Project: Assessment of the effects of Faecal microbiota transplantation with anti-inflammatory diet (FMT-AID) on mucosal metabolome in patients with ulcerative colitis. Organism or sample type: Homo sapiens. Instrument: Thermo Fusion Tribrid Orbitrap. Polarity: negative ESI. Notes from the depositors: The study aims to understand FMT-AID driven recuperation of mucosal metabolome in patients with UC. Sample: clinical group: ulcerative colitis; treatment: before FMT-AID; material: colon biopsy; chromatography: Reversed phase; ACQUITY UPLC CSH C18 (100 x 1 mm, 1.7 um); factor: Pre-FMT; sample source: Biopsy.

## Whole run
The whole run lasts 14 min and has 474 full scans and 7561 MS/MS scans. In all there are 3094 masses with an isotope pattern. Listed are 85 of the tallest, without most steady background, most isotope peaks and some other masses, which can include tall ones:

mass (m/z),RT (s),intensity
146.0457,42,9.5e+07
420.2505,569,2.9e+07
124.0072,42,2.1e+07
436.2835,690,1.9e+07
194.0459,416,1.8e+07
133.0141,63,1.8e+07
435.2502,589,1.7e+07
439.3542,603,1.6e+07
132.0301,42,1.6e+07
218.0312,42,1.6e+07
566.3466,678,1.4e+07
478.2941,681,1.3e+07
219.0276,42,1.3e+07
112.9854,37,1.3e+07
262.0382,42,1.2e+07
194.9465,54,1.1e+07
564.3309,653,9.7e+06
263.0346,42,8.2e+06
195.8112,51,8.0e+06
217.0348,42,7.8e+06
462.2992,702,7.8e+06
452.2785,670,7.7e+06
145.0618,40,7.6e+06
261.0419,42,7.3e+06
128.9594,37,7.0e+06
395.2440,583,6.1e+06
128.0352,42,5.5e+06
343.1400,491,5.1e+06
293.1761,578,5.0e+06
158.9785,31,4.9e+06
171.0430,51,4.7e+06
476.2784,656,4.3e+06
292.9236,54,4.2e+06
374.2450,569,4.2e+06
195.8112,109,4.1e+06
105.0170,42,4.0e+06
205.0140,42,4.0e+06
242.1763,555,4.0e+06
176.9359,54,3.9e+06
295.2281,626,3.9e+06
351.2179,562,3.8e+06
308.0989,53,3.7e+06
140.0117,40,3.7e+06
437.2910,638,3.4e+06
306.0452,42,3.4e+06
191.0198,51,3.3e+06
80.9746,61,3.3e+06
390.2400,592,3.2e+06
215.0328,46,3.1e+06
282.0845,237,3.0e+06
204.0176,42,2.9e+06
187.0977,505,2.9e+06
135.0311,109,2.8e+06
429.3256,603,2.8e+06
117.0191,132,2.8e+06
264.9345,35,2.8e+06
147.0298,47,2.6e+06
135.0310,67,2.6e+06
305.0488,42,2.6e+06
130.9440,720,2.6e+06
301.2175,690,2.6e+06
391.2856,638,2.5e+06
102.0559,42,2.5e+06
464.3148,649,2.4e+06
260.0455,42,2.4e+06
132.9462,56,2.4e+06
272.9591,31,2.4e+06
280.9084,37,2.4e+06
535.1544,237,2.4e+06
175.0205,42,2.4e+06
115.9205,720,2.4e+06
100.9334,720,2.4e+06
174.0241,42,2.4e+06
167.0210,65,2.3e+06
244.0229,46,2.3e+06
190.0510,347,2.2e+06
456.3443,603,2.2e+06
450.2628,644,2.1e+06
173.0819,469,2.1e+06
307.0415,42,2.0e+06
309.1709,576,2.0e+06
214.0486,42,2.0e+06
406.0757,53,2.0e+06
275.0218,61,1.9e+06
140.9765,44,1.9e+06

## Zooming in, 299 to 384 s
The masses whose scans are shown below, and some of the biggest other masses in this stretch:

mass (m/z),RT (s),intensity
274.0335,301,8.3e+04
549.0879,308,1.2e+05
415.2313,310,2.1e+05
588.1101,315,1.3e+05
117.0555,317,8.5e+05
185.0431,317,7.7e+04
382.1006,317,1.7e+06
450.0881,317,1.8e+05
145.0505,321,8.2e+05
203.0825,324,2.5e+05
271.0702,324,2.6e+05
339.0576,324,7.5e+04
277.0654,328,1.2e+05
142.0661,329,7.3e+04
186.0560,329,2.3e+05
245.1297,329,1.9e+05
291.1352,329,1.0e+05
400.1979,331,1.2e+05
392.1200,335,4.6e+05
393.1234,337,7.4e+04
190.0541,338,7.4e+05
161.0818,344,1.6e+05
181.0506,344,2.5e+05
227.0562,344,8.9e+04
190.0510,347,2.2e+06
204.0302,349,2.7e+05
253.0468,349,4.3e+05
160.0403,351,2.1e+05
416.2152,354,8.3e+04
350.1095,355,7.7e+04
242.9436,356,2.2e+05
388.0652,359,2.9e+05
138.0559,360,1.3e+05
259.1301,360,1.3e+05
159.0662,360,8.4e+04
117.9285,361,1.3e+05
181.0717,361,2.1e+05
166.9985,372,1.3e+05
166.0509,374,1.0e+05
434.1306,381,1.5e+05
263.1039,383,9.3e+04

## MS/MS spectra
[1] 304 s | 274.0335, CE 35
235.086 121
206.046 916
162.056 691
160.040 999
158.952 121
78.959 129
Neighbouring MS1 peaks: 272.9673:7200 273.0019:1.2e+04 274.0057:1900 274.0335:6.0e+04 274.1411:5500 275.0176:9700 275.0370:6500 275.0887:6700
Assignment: Ion C11H9NNaO6-, likely [M-H+HCOONa]- of C10H9NO4; structure open. Another ion of the same compound would help confirm this.
Peak formulas, by exact mass:
- 160.040 C9H6NO2-
- 162.056 C9H8NO2-
- 206.046 C10H8NO4- (loss of CHNaO2)

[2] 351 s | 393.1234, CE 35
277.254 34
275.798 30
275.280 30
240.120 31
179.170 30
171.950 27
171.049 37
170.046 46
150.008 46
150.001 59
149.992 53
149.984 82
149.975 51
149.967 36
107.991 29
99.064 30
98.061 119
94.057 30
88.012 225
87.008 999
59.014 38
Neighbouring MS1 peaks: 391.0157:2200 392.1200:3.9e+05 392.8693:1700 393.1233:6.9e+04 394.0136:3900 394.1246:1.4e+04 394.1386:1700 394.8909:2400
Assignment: Ion C15H22NO11-, likely [M-H]- of C15H23NO11; structure open. Class: Organooxygen compounds. What was isolated is the M+1 isotope of that ion.

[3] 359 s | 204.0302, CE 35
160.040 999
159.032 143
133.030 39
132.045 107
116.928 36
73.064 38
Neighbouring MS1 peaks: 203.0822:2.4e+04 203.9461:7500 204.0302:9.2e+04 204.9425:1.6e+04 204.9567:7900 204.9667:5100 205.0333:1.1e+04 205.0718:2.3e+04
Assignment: Ion C10H6NO4-, likely [M-H]- of C10H7NO4; structure open.
Peak formulas, by exact mass:
- 132.045 C8H6NO- (loss of C2O3)
- 159.032 C9H5NO2-•
- 160.040 C9H6NO2- (loss of CO2)

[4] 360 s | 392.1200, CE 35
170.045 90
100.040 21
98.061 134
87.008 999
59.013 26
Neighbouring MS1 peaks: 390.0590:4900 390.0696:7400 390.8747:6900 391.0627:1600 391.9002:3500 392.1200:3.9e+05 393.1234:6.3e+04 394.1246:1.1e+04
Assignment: Ion C15H22NO11-, likely [M-H]- of C15H23NO11; structure open. Class: Organooxygen compounds.
Ranked candidates for C15H23NO11 [M-H]-:
- CC(=O)NC1C(O)CC(O)(C(=O)O)OC1C(O)C(COC(C)=O)OC(C)=O 0.18
- CC(=O)NC1C(O)CC(O)(C(=O)O)OC1C(OC(C)=O)C(O)COC(C)=O 0.12
- CC(=O)NC(C(O)CC(=O)C(=O)O)C(O)C(OC(C)=O)C(O)COC(C)=O 0.03
- not listed 0.67
Peak formulas, by exact mass:
- 87.008 C3H3O3-
- 98.061 C5H8NO-
- 170.045 C7H8NO4-

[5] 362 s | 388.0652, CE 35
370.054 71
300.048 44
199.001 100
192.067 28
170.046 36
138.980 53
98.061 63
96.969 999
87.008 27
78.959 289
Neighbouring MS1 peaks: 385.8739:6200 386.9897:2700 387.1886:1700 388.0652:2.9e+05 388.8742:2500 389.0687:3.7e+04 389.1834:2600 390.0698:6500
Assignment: The ion is C11H19NO12P-. Class: Organooxygen compounds.
Peak formulas, by exact mass:
- 78.959 O3P-
- 96.969 H2O4P-
- 98.061 C5H8NO-
- 138.980 C2H4O5P-
- 199.001 C4H8O7P-
- 300.048 C8H15NO9P- (loss of C3H4O3)
- 370.054 C11H17NO11P- (loss of H2O)

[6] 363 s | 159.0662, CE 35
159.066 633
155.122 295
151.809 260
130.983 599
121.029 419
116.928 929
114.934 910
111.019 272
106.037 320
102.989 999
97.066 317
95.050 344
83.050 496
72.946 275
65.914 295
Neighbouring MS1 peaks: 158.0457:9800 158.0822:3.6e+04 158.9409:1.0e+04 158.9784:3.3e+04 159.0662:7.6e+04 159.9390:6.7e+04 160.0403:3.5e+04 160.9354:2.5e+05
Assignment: The ion is C7H11O4-. This scan alone may not settle the call. Some main peaks are unassigned, so the spectrum may be mixed.

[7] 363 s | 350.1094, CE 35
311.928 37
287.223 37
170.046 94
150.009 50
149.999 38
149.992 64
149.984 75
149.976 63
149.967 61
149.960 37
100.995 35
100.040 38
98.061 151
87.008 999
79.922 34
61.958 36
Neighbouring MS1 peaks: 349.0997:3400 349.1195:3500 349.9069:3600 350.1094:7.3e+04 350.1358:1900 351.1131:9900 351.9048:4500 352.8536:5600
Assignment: Ion C13H20NO10-, likely [M-H]- of C13H21NO10; structure open. Class: Organooxygen compounds.
Ranked candidates for C13H21NO10 [M-H]-:
- N-Acetyl-9-O-acetylneuraminic acid, CC(=O)NC1C(O)CC(O)(C(=O)O)OC1C(O)C(O)COC(C)=O 0.49
- 7-O-Acetyl-N-acetylneuraminic acid, CC(=O)NC1C(O)CC(O)(C(=O)O)OC1C(OC(C)=O)C(O)CO 0.14
- CC(=O)NC1C(O)CC(O)(C(=O)O)OC1C(O)C(CO)OC(C)=O 0.05
- CC(=O)NC1C(OC(C)=O)CC(O)(C(=O)O)OC1C(O)C(O)CO 0.04
- not listed 0.28
Peak formulas, by exact mass:
- 87.008 C3H3O3-
- 98.061 C5H8NO-
- 149.967 C2NO7-
- 170.046 C7H8NO4-

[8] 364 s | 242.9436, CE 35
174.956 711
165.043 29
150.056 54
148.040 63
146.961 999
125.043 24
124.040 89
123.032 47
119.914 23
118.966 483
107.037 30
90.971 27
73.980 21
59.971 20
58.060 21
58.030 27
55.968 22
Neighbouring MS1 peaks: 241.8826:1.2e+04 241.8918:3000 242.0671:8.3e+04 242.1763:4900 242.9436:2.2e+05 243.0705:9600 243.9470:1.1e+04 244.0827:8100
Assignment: Likely inorganic or metal-containing ion. This scan alone may not settle the call.

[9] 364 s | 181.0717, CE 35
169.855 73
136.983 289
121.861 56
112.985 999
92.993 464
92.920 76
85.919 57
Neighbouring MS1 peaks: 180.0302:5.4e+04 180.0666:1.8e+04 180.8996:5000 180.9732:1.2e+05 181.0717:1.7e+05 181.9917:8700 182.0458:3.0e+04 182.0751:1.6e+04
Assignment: Tentative composition C6H13O6-. Some main peaks are unassigned, so the spectrum may be mixed.

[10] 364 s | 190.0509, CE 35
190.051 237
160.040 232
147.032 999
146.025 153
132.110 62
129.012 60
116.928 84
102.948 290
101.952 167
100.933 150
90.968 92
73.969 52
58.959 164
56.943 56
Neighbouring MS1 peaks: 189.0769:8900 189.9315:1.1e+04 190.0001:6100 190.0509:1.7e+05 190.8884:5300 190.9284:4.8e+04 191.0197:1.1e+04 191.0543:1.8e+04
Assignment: The ion is C10H8NO3-.
Peak formulas, by exact mass:
- 147.032 C8H5NO2-•
- 160.040 C9H6NO2- (loss of CH2O)
- 190.051 precursor

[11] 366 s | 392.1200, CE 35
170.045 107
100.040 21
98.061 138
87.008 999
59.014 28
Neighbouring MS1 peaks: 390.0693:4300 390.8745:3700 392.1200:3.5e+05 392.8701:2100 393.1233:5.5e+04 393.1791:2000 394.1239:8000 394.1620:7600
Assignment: Ion C15H22NO11-, likely [M-H]- of C15H23NO11; structure open. Class: Organooxygen compounds.
Ranked candidates for C15H23NO11 [M-H]-:
- CC(=O)NC1C(O)CC(O)(C(=O)O)OC1C(O)C(COC(C)=O)OC(C)=O 0.18
- CC(=O)NC1C(O)CC(O)(C(=O)O)OC1C(OC(C)=O)C(O)COC(C)=O 0.12
- CC(=O)NC(C(O)CC(=O)C(=O)O)C(O)C(OC(C)=O)C(O)COC(C)=O 0.03
- not listed 0.67
Peak formulas, by exact mass:
- 87.008 C3H3O3-
- 98.061 C5H8NO-
- 170.045 C7H8NO4-

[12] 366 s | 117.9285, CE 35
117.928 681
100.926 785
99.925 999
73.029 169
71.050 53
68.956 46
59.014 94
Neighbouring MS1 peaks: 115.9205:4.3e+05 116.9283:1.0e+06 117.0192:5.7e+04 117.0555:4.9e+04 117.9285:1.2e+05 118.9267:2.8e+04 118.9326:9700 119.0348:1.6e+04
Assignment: Likely inorganic or metal-containing ion.

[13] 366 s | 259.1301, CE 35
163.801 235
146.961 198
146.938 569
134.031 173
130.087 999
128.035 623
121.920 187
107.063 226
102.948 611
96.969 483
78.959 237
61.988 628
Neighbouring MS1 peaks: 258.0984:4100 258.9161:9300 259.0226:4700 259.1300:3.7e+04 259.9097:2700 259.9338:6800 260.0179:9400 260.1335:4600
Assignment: The ion is C11H19N2O5-. This scan alone may not settle the call. Some main peaks are unassigned, so the spectrum may be mixed.

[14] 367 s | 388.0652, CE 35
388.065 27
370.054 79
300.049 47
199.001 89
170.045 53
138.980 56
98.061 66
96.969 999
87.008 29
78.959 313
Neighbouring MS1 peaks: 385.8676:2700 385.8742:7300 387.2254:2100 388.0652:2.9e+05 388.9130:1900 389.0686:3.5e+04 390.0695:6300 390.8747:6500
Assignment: The ion is C11H19NO12P-. Class: Organooxygen compounds.
Peak formulas, by exact mass:
- 78.959 O3P-
- 96.969 H2O4P-
- 98.061 C5H8NO-
- 138.980 C2H4O5P-
- 170.045 C7H8NO4-
- 199.001 C4H8O7P-
- 300.049 C8H15NO9P- (loss of C3H4O3)
- 370.054 C11H17NO11P- (loss of H2O)
- 388.065 precursor

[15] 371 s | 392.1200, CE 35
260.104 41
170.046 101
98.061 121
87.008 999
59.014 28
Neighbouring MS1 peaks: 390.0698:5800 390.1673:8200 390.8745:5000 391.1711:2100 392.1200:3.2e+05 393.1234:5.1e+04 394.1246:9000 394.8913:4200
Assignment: Ion C15H22NO11-, likely [M-H]- of C15H23NO11; structure open. Class: Organooxygen compounds.
Ranked candidates for C15H23NO11 [M-H]-:
- CC(=O)NC1C(O)CC(O)(C(=O)O)OC1C(O)C(COC(C)=O)OC(C)=O 0.18
- CC(=O)NC1C(O)CC(O)(C(=O)O)OC1C(OC(C)=O)C(O)COC(C)=O 0.12
- CC(=O)NC(C(O)CC(=O)C(=O)O)C(O)C(OC(C)=O)C(O)COC(C)=O 0.03
- not listed 0.67
Peak formulas, by exact mass:
- 87.008 C3H3O3-
- 98.061 C5H8NO-
- 170.046 C7H8NO4-

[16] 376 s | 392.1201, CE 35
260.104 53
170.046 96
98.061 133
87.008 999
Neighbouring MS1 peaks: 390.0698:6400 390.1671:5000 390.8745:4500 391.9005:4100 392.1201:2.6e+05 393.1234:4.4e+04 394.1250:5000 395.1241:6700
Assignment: The ion is C15H22NO11-. Class: Organooxygen compounds.
Peak formulas, by exact mass:
- 87.008 C3H3O3-
- 98.061 C5H8NO-
- 170.046 C7H8NO4-

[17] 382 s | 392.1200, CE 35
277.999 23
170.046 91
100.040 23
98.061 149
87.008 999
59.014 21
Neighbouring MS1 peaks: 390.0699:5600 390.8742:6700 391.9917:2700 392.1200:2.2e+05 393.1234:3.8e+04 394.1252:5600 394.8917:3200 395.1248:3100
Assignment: The ion is C15H22NO11-. Class: Organooxygen compounds.
Peak formulas, by exact mass:
- 87.008 C3H3O3-
- 98.061 C5H8NO-
- 170.046 C7H8NO4-

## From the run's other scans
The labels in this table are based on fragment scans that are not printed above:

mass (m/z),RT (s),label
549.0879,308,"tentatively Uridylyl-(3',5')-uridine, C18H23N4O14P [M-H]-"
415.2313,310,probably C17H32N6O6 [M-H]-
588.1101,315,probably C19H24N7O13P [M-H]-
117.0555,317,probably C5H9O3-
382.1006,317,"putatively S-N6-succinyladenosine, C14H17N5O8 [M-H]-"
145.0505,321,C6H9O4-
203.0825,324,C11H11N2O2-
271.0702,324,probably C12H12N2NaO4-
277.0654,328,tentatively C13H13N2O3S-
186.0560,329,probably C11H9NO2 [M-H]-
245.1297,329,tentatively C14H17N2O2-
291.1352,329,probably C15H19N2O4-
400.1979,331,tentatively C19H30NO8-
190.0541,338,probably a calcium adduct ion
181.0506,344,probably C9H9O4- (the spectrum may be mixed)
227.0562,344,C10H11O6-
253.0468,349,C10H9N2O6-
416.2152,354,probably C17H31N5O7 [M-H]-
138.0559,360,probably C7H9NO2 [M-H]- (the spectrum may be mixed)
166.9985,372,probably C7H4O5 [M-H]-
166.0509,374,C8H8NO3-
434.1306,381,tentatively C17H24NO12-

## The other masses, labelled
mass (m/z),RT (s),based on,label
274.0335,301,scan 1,probably C10H9NO4 [M-H+HCOONa]-
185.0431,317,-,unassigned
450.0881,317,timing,probably [M-H+HCOONa]- of the molecule that gives 382.1006 (putatively S-N6-succinyladenosine)
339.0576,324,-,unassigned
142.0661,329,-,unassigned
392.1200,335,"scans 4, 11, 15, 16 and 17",probably C15H23NO11 [M-H]-
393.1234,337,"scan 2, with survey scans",probably an isotope peak of 392.1200
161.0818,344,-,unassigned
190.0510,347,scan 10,C10H8NO3-
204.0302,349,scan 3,probably C10H7NO4 [M-H]-
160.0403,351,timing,probably an in-source fragment of the molecule that gives 204.0302 (C10H7NO4)
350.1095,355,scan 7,probably C13H21NO10 [M-H]-
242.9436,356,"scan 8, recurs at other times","probably an inorganic or metal-containing ion (perhaps background, or a peak's tail)"
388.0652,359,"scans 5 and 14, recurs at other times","C11H19NO12P- (perhaps background, or a peak's tail)"
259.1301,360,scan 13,probably C11H19N2O5- (the spectrum may be mixed)
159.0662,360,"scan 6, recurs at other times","probably C7H11O4- (the spectrum may be mixed) (perhaps background, or a peak's tail)"
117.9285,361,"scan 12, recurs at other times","probably an inorganic or metal-containing ion (perhaps background, or a peak's tail)"
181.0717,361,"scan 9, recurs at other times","tentatively C6H13O6- (the spectrum may be mixed) (perhaps background, or a peak's tail)"
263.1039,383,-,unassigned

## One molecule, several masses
- At 317 s, 2 masses probably come from one molecule, putatively S-N6-succinyladenosine (C14H17N5O8): 382.1006 [M-H]- and 450.0881 [M-H+HCOONa]-.
- At 349 s, 2 masses probably come from one molecule, C10H7NO4: 204.0302 [M-H]- and 160.0403 fragment.